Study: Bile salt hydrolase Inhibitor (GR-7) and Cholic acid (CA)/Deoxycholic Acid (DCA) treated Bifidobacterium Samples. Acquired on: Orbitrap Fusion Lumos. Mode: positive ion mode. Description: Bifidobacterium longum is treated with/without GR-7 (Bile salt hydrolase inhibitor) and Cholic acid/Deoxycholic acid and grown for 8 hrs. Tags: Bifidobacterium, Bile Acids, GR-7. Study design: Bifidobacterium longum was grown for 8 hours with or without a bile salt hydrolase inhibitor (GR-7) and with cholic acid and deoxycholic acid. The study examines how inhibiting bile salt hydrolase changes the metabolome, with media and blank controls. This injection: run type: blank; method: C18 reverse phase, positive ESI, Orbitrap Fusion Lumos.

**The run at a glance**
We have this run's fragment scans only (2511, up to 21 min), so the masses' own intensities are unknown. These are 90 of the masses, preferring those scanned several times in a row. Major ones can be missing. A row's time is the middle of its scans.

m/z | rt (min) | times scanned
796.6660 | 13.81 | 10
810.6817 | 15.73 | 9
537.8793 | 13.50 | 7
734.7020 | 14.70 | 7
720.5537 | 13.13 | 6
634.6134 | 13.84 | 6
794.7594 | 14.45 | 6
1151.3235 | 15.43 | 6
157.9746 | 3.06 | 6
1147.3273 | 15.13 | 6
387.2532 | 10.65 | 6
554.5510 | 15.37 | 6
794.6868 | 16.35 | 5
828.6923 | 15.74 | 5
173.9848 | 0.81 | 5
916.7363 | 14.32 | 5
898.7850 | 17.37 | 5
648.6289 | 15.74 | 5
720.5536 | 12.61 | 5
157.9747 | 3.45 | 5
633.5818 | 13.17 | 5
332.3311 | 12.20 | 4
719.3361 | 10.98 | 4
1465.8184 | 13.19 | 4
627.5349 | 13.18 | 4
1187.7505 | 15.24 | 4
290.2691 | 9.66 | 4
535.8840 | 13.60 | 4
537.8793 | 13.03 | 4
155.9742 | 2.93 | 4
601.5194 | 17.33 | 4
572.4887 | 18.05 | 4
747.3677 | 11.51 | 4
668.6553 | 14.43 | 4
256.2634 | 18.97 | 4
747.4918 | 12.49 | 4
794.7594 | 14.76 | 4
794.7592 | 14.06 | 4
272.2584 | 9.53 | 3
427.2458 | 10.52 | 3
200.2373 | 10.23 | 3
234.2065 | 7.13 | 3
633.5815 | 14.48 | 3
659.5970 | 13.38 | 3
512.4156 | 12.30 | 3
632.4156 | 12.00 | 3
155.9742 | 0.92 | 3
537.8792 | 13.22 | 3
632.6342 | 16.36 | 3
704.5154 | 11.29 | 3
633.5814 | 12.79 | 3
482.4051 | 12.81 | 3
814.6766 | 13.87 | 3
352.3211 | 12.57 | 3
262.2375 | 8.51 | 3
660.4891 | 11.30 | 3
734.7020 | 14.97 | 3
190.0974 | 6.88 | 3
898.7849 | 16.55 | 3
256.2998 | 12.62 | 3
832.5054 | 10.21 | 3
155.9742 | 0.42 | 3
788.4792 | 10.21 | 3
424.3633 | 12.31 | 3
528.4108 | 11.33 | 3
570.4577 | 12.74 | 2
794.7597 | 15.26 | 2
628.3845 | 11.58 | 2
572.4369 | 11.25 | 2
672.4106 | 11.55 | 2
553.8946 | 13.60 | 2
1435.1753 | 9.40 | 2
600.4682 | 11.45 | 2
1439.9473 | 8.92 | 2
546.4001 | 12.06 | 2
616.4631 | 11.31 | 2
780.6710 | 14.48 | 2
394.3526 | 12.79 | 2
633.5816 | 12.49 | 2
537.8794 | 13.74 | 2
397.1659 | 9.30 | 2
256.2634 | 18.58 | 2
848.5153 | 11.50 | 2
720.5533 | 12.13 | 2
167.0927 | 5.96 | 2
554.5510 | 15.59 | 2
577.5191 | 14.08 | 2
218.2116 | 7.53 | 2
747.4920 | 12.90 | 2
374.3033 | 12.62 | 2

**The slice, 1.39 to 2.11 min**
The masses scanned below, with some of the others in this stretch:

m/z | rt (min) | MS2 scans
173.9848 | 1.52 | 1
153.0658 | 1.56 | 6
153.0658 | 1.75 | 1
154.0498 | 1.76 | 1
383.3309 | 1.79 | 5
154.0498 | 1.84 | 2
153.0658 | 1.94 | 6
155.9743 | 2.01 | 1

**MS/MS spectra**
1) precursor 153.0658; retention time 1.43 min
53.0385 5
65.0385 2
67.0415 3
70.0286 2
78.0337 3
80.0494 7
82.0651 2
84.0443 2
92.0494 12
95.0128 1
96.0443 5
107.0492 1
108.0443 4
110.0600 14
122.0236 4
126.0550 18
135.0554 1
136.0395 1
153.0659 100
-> N1-Methyl-2-pyridone-5-carboxamide, Cn1cc(C(N)=O)ccc1=O or a close isomer (C7H8N2O2, [M+H]+). Class: Pyridines and derivatives.
Ranked candidates for C7H8N2O2 [M+H]+:
N1-Methyl-2-pyridone-5-carboxamide, Cn1cc(C(N)=O)ccc1=O (48%)
something else (52%)
Annotated peaks:
53.0385 = C4H5+
65.0385 = C5H5+
70.0286 = C3H4NO+
78.0337 = C5H4N+
80.0494 = C5H6N+
82.0651 = C5H8N+
84.0443 = C4H6NO+
92.0494 = C6H6N+
95.0128 = C5H3O2+
96.0443 = C5H6NO+
108.0443 = C6H6NO+
110.0600 = C6H8NO+
122.0236 = C6H4NO2+
126.0550 = C6H8NO2+
135.0554 = C7H7N2O+
136.0395 = C7H6NO2+
153.0659 = C7H9N2O2+ precursor

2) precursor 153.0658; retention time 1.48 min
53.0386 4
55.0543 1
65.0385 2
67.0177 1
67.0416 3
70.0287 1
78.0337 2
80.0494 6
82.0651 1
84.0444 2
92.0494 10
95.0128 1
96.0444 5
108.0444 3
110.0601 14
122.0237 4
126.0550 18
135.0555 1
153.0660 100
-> N1-Methyl-2-pyridone-5-carboxamide, Cn1cc(C(N)=O)ccc1=O or a close isomer (C7H8N2O2, [M+H]+).
Ranked candidates for C7H8N2O2 [M+H]+:
N1-Methyl-2-pyridone-5-carboxamide, Cn1cc(C(N)=O)ccc1=O (48%)
something else (52%)
Annotated peaks:
53.0386 = C4H5+
55.0543 = C4H7+
65.0385 = C5H5+
67.0177 = C4H3O+
70.0287 = C3H4NO+
78.0337 = C5H4N+
80.0494 = C5H6N+
82.0651 = C5H8N+
84.0444 = C4H6NO+
92.0494 = C6H6N+
95.0128 = C5H3O2+
96.0444 = C5H6NO+
108.0444 = C6H6NO+
110.0601 = C6H8NO+
122.0237 = C6H4NO2+
126.0550 = C6H8NO2+
135.0555 = C7H7N2O+
153.0660 = C7H9N2O2+ precursor

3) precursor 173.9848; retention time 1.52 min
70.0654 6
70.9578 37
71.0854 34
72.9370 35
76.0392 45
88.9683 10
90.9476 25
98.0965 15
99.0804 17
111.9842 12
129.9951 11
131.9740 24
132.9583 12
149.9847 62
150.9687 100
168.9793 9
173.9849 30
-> Likely inorganic or metal-containing ion.

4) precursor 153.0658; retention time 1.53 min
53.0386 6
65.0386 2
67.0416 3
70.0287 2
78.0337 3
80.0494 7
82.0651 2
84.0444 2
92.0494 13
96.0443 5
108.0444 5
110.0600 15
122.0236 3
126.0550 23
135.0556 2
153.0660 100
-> N1-Methyl-2-pyridone-5-carboxamide, Cn1cc(C(N)=O)ccc1=O or a close isomer (C7H8N2O2, [M+H]+). Class: Pyridines and derivatives.
Ranked candidates for C7H8N2O2 [M+H]+:
N1-Methyl-2-pyridone-5-carboxamide, Cn1cc(C(N)=O)ccc1=O (48%)
something else (52%)
Annotated peaks:
53.0386 = C4H5+
65.0386 = C5H5+
70.0287 = C3H4NO+
78.0337 = C5H4N+
80.0494 = C5H6N+
82.0651 = C5H8N+
84.0444 = C4H6NO+
92.0494 = C6H6N+
96.0443 = C5H6NO+
108.0444 = C6H6NO+
110.0600 = C6H8NO+
122.0236 = C6H4NO2+
126.0550 = C6H8NO2+
135.0556 = C7H7N2O+
153.0660 = C7H9N2O2+ precursor

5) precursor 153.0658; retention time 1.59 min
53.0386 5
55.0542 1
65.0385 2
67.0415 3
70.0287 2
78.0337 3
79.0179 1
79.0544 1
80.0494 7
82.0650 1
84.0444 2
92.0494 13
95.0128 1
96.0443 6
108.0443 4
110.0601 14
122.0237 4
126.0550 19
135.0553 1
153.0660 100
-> N1-Methyl-2-pyridone-5-carboxamide, Cn1cc(C(N)=O)ccc1=O or a close isomer (C7H8N2O2, [M+H]+). Class: Pyridines and derivatives.
Ranked candidates for C7H8N2O2 [M+H]+:
N1-Methyl-2-pyridone-5-carboxamide, Cn1cc(C(N)=O)ccc1=O (48%)
something else (52%)
Annotated peaks:
53.0386 = C4H5+
55.0542 = C4H7+
65.0385 = C5H5+
70.0287 = C3H4NO+
78.0337 = C5H4N+
79.0179 = C5H3O+
79.0544 = C6H7+
80.0494 = C5H6N+
82.0650 = C5H8N+
84.0444 = C4H6NO+
92.0494 = C6H6N+
95.0128 = C5H3O2+
96.0443 = C5H6NO+
108.0443 = C6H6NO+
110.0601 = C6H8NO+
122.0237 = C6H4NO2+
126.0550 = C6H8NO2+
135.0553 = C7H7N2O+
153.0660 = C7H9N2O2+ precursor

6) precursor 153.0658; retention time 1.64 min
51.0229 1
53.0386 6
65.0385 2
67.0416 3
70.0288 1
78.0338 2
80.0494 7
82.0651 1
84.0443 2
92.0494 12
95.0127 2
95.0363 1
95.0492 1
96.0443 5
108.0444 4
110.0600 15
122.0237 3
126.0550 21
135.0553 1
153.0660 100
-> N1-Methyl-2-pyridone-5-carboxamide, Cn1cc(C(N)=O)ccc1=O or a close isomer (C7H8N2O2, [M+H]+). Class: Pyridines and derivatives.
Ranked candidates for C7H8N2O2 [M+H]+:
N1-Methyl-2-pyridone-5-carboxamide, Cn1cc(C(N)=O)ccc1=O (48%)
something else (52%)
Annotated peaks:
51.0229 = C4H3+
53.0386 = C4H5+
65.0385 = C5H5+
70.0288 = C3H4NO+
78.0338 = C5H4N+
80.0494 = C5H6N+
82.0651 = C5H8N+
84.0443 = C4H6NO+
92.0494 = C6H6N+
95.0127 = C5H3O2+
95.0492 = C6H7O+
96.0443 = C5H6NO+
108.0444 = C6H6NO+
110.0600 = C6H8NO+
122.0237 = C6H4NO2+
126.0550 = C6H8NO2+
135.0553 = C7H7N2O+
153.0660 = C7H9N2O2+ precursor

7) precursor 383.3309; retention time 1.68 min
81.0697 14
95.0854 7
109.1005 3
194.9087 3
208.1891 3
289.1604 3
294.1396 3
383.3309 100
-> The ion is C27H43O+. Class: Steroids and steroid derivatives.
Ranked candidates:
3,5-cholestadien-7-one, CC(C)CCCC(C)C1CCC2C3C(=O)C=C4C=CCCC4(C)C3CCC12C as [M+H]+ (27%)
CC(C)CCCC(C)C1CCC2C3C(C=O)=C4C=CCCC4(C)C3CCC12C as [M+H]+ (13%)
7-Oxocholesterol, CC(C)CCCC(C)C1CCC2C3C(=O)C=C4CC(O)CCC4(C)C3CCC12C as [M+H-H2O]+ (7%)
something else (53%)
Annotated peaks:
81.0697 = C6H9+
95.0854 = C7H11+
109.1005 = C8H13+
383.3309 = C27H43O+ precursor

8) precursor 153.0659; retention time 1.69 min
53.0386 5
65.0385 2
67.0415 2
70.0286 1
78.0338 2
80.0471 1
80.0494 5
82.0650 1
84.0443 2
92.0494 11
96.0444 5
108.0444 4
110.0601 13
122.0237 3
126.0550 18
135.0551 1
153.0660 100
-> N1-Methyl-2-pyridone-5-carboxamide, Cn1cc(C(N)=O)ccc1=O or a close isomer (C7H8N2O2, [M+H]+). Class: Pyridines and derivatives.
Ranked candidates for C7H8N2O2 [M+H]+:
N1-Methyl-2-pyridone-5-carboxamide, Cn1cc(C(N)=O)ccc1=O (48%)
something else (52%)
Annotated peaks:
53.0386 = C4H5+
65.0385 = C5H5+
70.0286 = C3H4NO+
78.0338 = C5H4N+
80.0494 = C5H6N+
82.0650 = C5H8N+
84.0443 = C4H6NO+
92.0494 = C6H6N+
96.0444 = C5H6NO+
108.0444 = C6H6NO+
110.0601 = C6H8NO+
122.0237 = C6H4NO2+
126.0550 = C6H8NO2+
135.0551 = C7H7N2O+
153.0660 = C7H9N2O2+ precursor

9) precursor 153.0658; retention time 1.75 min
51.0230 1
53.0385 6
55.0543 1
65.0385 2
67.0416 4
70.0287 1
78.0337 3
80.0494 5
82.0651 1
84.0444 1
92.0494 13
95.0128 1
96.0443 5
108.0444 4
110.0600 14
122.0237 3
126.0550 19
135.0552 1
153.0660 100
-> N1-Methyl-2-pyridone-5-carboxamide, Cn1cc(C(N)=O)ccc1=O or a close isomer (C7H8N2O2, [M+H]+). Class: Pyridines and derivatives.
Ranked candidates for C7H8N2O2 [M+H]+:
N1-Methyl-2-pyridone-5-carboxamide, Cn1cc(C(N)=O)ccc1=O (48%)
something else (52%)
Annotated peaks:
51.0230 = C4H3+
53.0385 = C4H5+
55.0543 = C4H7+
65.0385 = C5H5+
70.0287 = C3H4NO+
78.0337 = C5H4N+
80.0494 = C5H6N+
82.0651 = C5H8N+
84.0444 = C4H6NO+
92.0494 = C6H6N+
95.0128 = C5H3O2+
96.0443 = C5H6NO+
108.0444 = C6H6NO+
110.0600 = C6H8NO+
122.0237 = C6H4NO2+
126.0550 = C6H8NO2+
135.0552 = C7H7N2O+
153.0660 = C7H9N2O2+ precursor

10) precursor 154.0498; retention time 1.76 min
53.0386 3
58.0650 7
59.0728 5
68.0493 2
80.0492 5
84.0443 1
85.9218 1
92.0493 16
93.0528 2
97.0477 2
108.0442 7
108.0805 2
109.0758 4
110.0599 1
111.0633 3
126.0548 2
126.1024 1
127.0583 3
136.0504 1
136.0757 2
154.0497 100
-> Likely formula C7H7NO3 ([M+H]+, ion C7H8NO3+).
Annotated peaks:
53.0386 = C4H5+
68.0493 = C4H6N+
80.0492 = C5H6N+
84.0443 = C4H6NO+
92.0493 = C6H6N+
108.0442 = C6H6NO+
110.0599 = C6H8NO+
126.0548 = C6H8NO2+
154.0497 = C7H8NO3+ precursor

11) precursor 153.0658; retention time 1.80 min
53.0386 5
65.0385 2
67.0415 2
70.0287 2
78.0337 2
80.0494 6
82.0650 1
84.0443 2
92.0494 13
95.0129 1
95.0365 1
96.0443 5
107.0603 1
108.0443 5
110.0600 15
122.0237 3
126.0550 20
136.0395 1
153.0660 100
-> N1-Methyl-2-pyridone-5-carboxamide, Cn1cc(C(N)=O)ccc1=O or a close isomer (C7H8N2O2, [M+H]+).
Ranked candidates for C7H8N2O2 [M+H]+:
N1-Methyl-2-pyridone-5-carboxamide, Cn1cc(C(N)=O)ccc1=O (48%)
something else (52%)
Annotated peaks:
53.0386 = C4H5+
65.0385 = C5H5+
70.0287 = C3H4NO+
78.0337 = C5H4N+
80.0494 = C5H6N+
82.0650 = C5H8N+
84.0443 = C4H6NO+
92.0494 = C6H6N+
95.0129 = C5H3O2+
96.0443 = C5H6NO+
107.0603 = C6H7N2+
108.0443 = C6H6NO+
110.0600 = C6H8NO+
122.0237 = C6H4NO2+
126.0550 = C6H8NO2+
136.0395 = C7H6NO2+
153.0660 = C7H9N2O2+ precursor

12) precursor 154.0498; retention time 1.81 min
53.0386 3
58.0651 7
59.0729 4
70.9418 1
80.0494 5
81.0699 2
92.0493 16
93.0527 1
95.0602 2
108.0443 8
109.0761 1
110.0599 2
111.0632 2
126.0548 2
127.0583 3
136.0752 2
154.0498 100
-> Likely formula C7H7NO3 ([M+H]+, ion C7H8NO3+).
Annotated peaks:
53.0386 = C4H5+
80.0494 = C5H6N+
92.0493 = C6H6N+
108.0443 = C6H6NO+
110.0599 = C6H8NO+
126.0548 = C6H8NO2+
154.0498 = C7H8NO3+ precursor

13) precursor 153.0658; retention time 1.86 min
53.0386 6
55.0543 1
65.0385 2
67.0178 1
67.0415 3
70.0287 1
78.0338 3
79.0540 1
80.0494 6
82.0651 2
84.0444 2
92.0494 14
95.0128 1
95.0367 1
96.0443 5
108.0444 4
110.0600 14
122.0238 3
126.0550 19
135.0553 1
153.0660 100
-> N1-Methyl-2-pyridone-5-carboxamide, Cn1cc(C(N)=O)ccc1=O or a close isomer (C7H8N2O2, [M+H]+). Class: Pyridines and derivatives.
Ranked candidates for C7H8N2O2 [M+H]+:
N1-Methyl-2-pyridone-5-carboxamide, Cn1cc(C(N)=O)ccc1=O (48%)
something else (52%)
Annotated peaks:
53.0386 = C4H5+
55.0543 = C4H7+
65.0385 = C5H5+
67.0178 = C4H3O+
70.0287 = C3H4NO+
78.0338 = C5H4N+
79.0540 = C6H7+
80.0494 = C5H6N+
82.0651 = C5H8N+
84.0444 = C4H6NO+
92.0494 = C6H6N+
95.0128 = C5H3O2+
96.0443 = C5H6NO+
108.0444 = C6H6NO+
110.0600 = C6H8NO+
122.0238 = C6H4NO2+
126.0550 = C6H8NO2+
135.0553 = C7H7N2O+
153.0660 = C7H9N2O2+ precursor

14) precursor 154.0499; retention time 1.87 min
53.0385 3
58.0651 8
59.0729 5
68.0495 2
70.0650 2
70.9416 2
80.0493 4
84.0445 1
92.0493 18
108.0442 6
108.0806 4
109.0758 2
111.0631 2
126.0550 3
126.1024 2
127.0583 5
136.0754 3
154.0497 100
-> Likely formula C7H7NO3 ([M+H]+, ion C7H8NO3+).
Annotated peaks:
53.0385 = C4H5+
68.0495 = C4H6N+
70.0650 = C4H8N+
80.0493 = C5H6N+
84.0445 = C4H6NO+
92.0493 = C6H6N+
108.0442 = C6H6NO+
126.0550 = C6H8NO2+
154.0497 = C7H8NO3+ precursor

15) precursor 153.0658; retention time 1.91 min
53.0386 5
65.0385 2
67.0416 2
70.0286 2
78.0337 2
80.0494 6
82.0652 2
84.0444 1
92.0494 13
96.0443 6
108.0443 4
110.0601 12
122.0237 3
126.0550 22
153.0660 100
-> N1-Methyl-2-pyridone-5-carboxamide, Cn1cc(C(N)=O)ccc1=O or a close isomer (C7H8N2O2, [M+H]+). Class: Pyridines and derivatives.
Ranked candidates for C7H8N2O2 [M+H]+:
N1-Methyl-2-pyridone-5-carboxamide, Cn1cc(C(N)=O)ccc1=O (48%)
something else (52%)
Annotated peaks:
53.0386 = C4H5+
65.0385 = C5H5+
70.0286 = C3H4NO+
78.0337 = C5H4N+
80.0494 = C5H6N+
82.0652 = C5H8N+
84.0444 = C4H6NO+
92.0494 = C6H6N+
96.0443 = C5H6NO+
108.0443 = C6H6NO+
110.0601 = C6H8NO+
122.0237 = C6H4NO2+
126.0550 = C6H8NO2+
153.0660 = C7H9N2O2+ precursor

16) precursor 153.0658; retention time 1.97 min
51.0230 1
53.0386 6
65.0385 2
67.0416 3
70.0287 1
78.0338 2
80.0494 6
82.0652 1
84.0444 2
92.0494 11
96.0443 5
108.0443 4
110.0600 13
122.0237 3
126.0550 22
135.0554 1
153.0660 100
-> N1-Methyl-2-pyridone-5-carboxamide, Cn1cc(C(N)=O)ccc1=O or a close isomer (C7H8N2O2, [M+H]+).
Ranked candidates for C7H8N2O2 [M+H]+:
N1-Methyl-2-pyridone-5-carboxamide, Cn1cc(C(N)=O)ccc1=O (48%)
something else (52%)
Annotated peaks:
51.0230 = C4H3+
53.0386 = C4H5+
65.0385 = C5H5+
70.0287 = C3H4NO+
78.0338 = C5H4N+
80.0494 = C5H6N+
82.0652 = C5H8N+
84.0444 = C4H6NO+
92.0494 = C6H6N+
96.0443 = C5H6NO+
108.0443 = C6H6NO+
110.0600 = C6H8NO+
122.0237 = C6H4NO2+
126.0550 = C6H8NO2+
135.0554 = C7H7N2O+
153.0660 = C7H9N2O2+ precursor

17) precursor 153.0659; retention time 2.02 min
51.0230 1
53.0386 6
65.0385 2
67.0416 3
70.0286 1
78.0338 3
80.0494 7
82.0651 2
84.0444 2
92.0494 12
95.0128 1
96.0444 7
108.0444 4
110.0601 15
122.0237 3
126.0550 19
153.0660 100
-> N1-Methyl-2-pyridone-5-carboxamide, Cn1cc(C(N)=O)ccc1=O or a close isomer (C7H8N2O2, [M+H]+). Class: Pyridines and derivatives.
Ranked candidates for C7H8N2O2 [M+H]+:
N1-Methyl-2-pyridone-5-carboxamide, Cn1cc(C(N)=O)ccc1=O (48%)
something else (52%)
Annotated peaks:
51.0230 = C4H3+
53.0386 = C4H5+
65.0385 = C5H5+
70.0286 = C3H4NO+
78.0338 = C5H4N+
80.0494 = C5H6N+
82.0651 = C5H8N+
84.0444 = C4H6NO+
92.0494 = C6H6N+
95.0128 = C5H3O2+
96.0444 = C5H6NO+
108.0444 = C6H6NO+
110.0601 = C6H8NO+
122.0237 = C6H4NO2+
126.0550 = C6H8NO2+
153.0660 = C7H9N2O2+ precursor

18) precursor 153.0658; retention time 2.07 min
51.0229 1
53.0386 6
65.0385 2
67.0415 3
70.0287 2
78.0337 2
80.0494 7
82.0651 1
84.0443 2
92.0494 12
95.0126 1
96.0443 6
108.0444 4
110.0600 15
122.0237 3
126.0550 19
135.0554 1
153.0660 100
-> N1-Methyl-2-pyridone-5-carboxamide, Cn1cc(C(N)=O)ccc1=O or a close isomer (C7H8N2O2, [M+H]+). Class: Pyridines and derivatives.
Ranked candidates for C7H8N2O2 [M+H]+:
N1-Methyl-2-pyridone-5-carboxamide, Cn1cc(C(N)=O)ccc1=O (48%)
something else (52%)
Annotated peaks:
51.0229 = C4H3+
53.0386 = C4H5+
65.0385 = C5H5+
70.0287 = C3H4NO+
78.0337 = C5H4N+
80.0494 = C5H6N+
82.0651 = C5H8N+
84.0443 = C4H6NO+
92.0494 = C6H6N+
95.0126 = C5H3O2+
96.0443 = C5H6NO+
108.0444 = C6H6NO+
110.0600 = C6H8NO+
122.0237 = C6H4NO2+
126.0550 = C6H8NO2+
135.0554 = C7H7N2O+
153.0660 = C7H9N2O2+ precursor

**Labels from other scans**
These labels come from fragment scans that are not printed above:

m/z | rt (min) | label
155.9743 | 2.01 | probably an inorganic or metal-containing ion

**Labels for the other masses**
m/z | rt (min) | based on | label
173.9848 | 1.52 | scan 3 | probably an inorganic or metal-containing ion
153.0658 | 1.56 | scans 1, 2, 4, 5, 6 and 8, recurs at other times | N1-Methyl-2-pyridone-5-carboxamide or an isomer, C7H8N2O2 [M+H]+ (perhaps background, or a peak's tail)
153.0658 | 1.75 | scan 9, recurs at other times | N1-Methyl-2-pyridone-5-carboxamide or an isomer, C7H8N2O2 [M+H]+ (perhaps background, or a peak's tail)
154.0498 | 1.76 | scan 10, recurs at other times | probably C7H7NO3 [M+H]+ (perhaps background, or a peak's tail)
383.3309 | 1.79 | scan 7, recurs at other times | C27H43O+ (perhaps background, or a peak's tail)
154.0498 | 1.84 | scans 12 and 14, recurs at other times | probably C7H7NO3 [M+H]+ (perhaps background, or a peak's tail)
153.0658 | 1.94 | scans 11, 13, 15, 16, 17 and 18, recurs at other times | N1-Methyl-2-pyridone-5-carboxamide or an isomer, C7H8N2O2 [M+H]+ (perhaps background, or a peak's tail)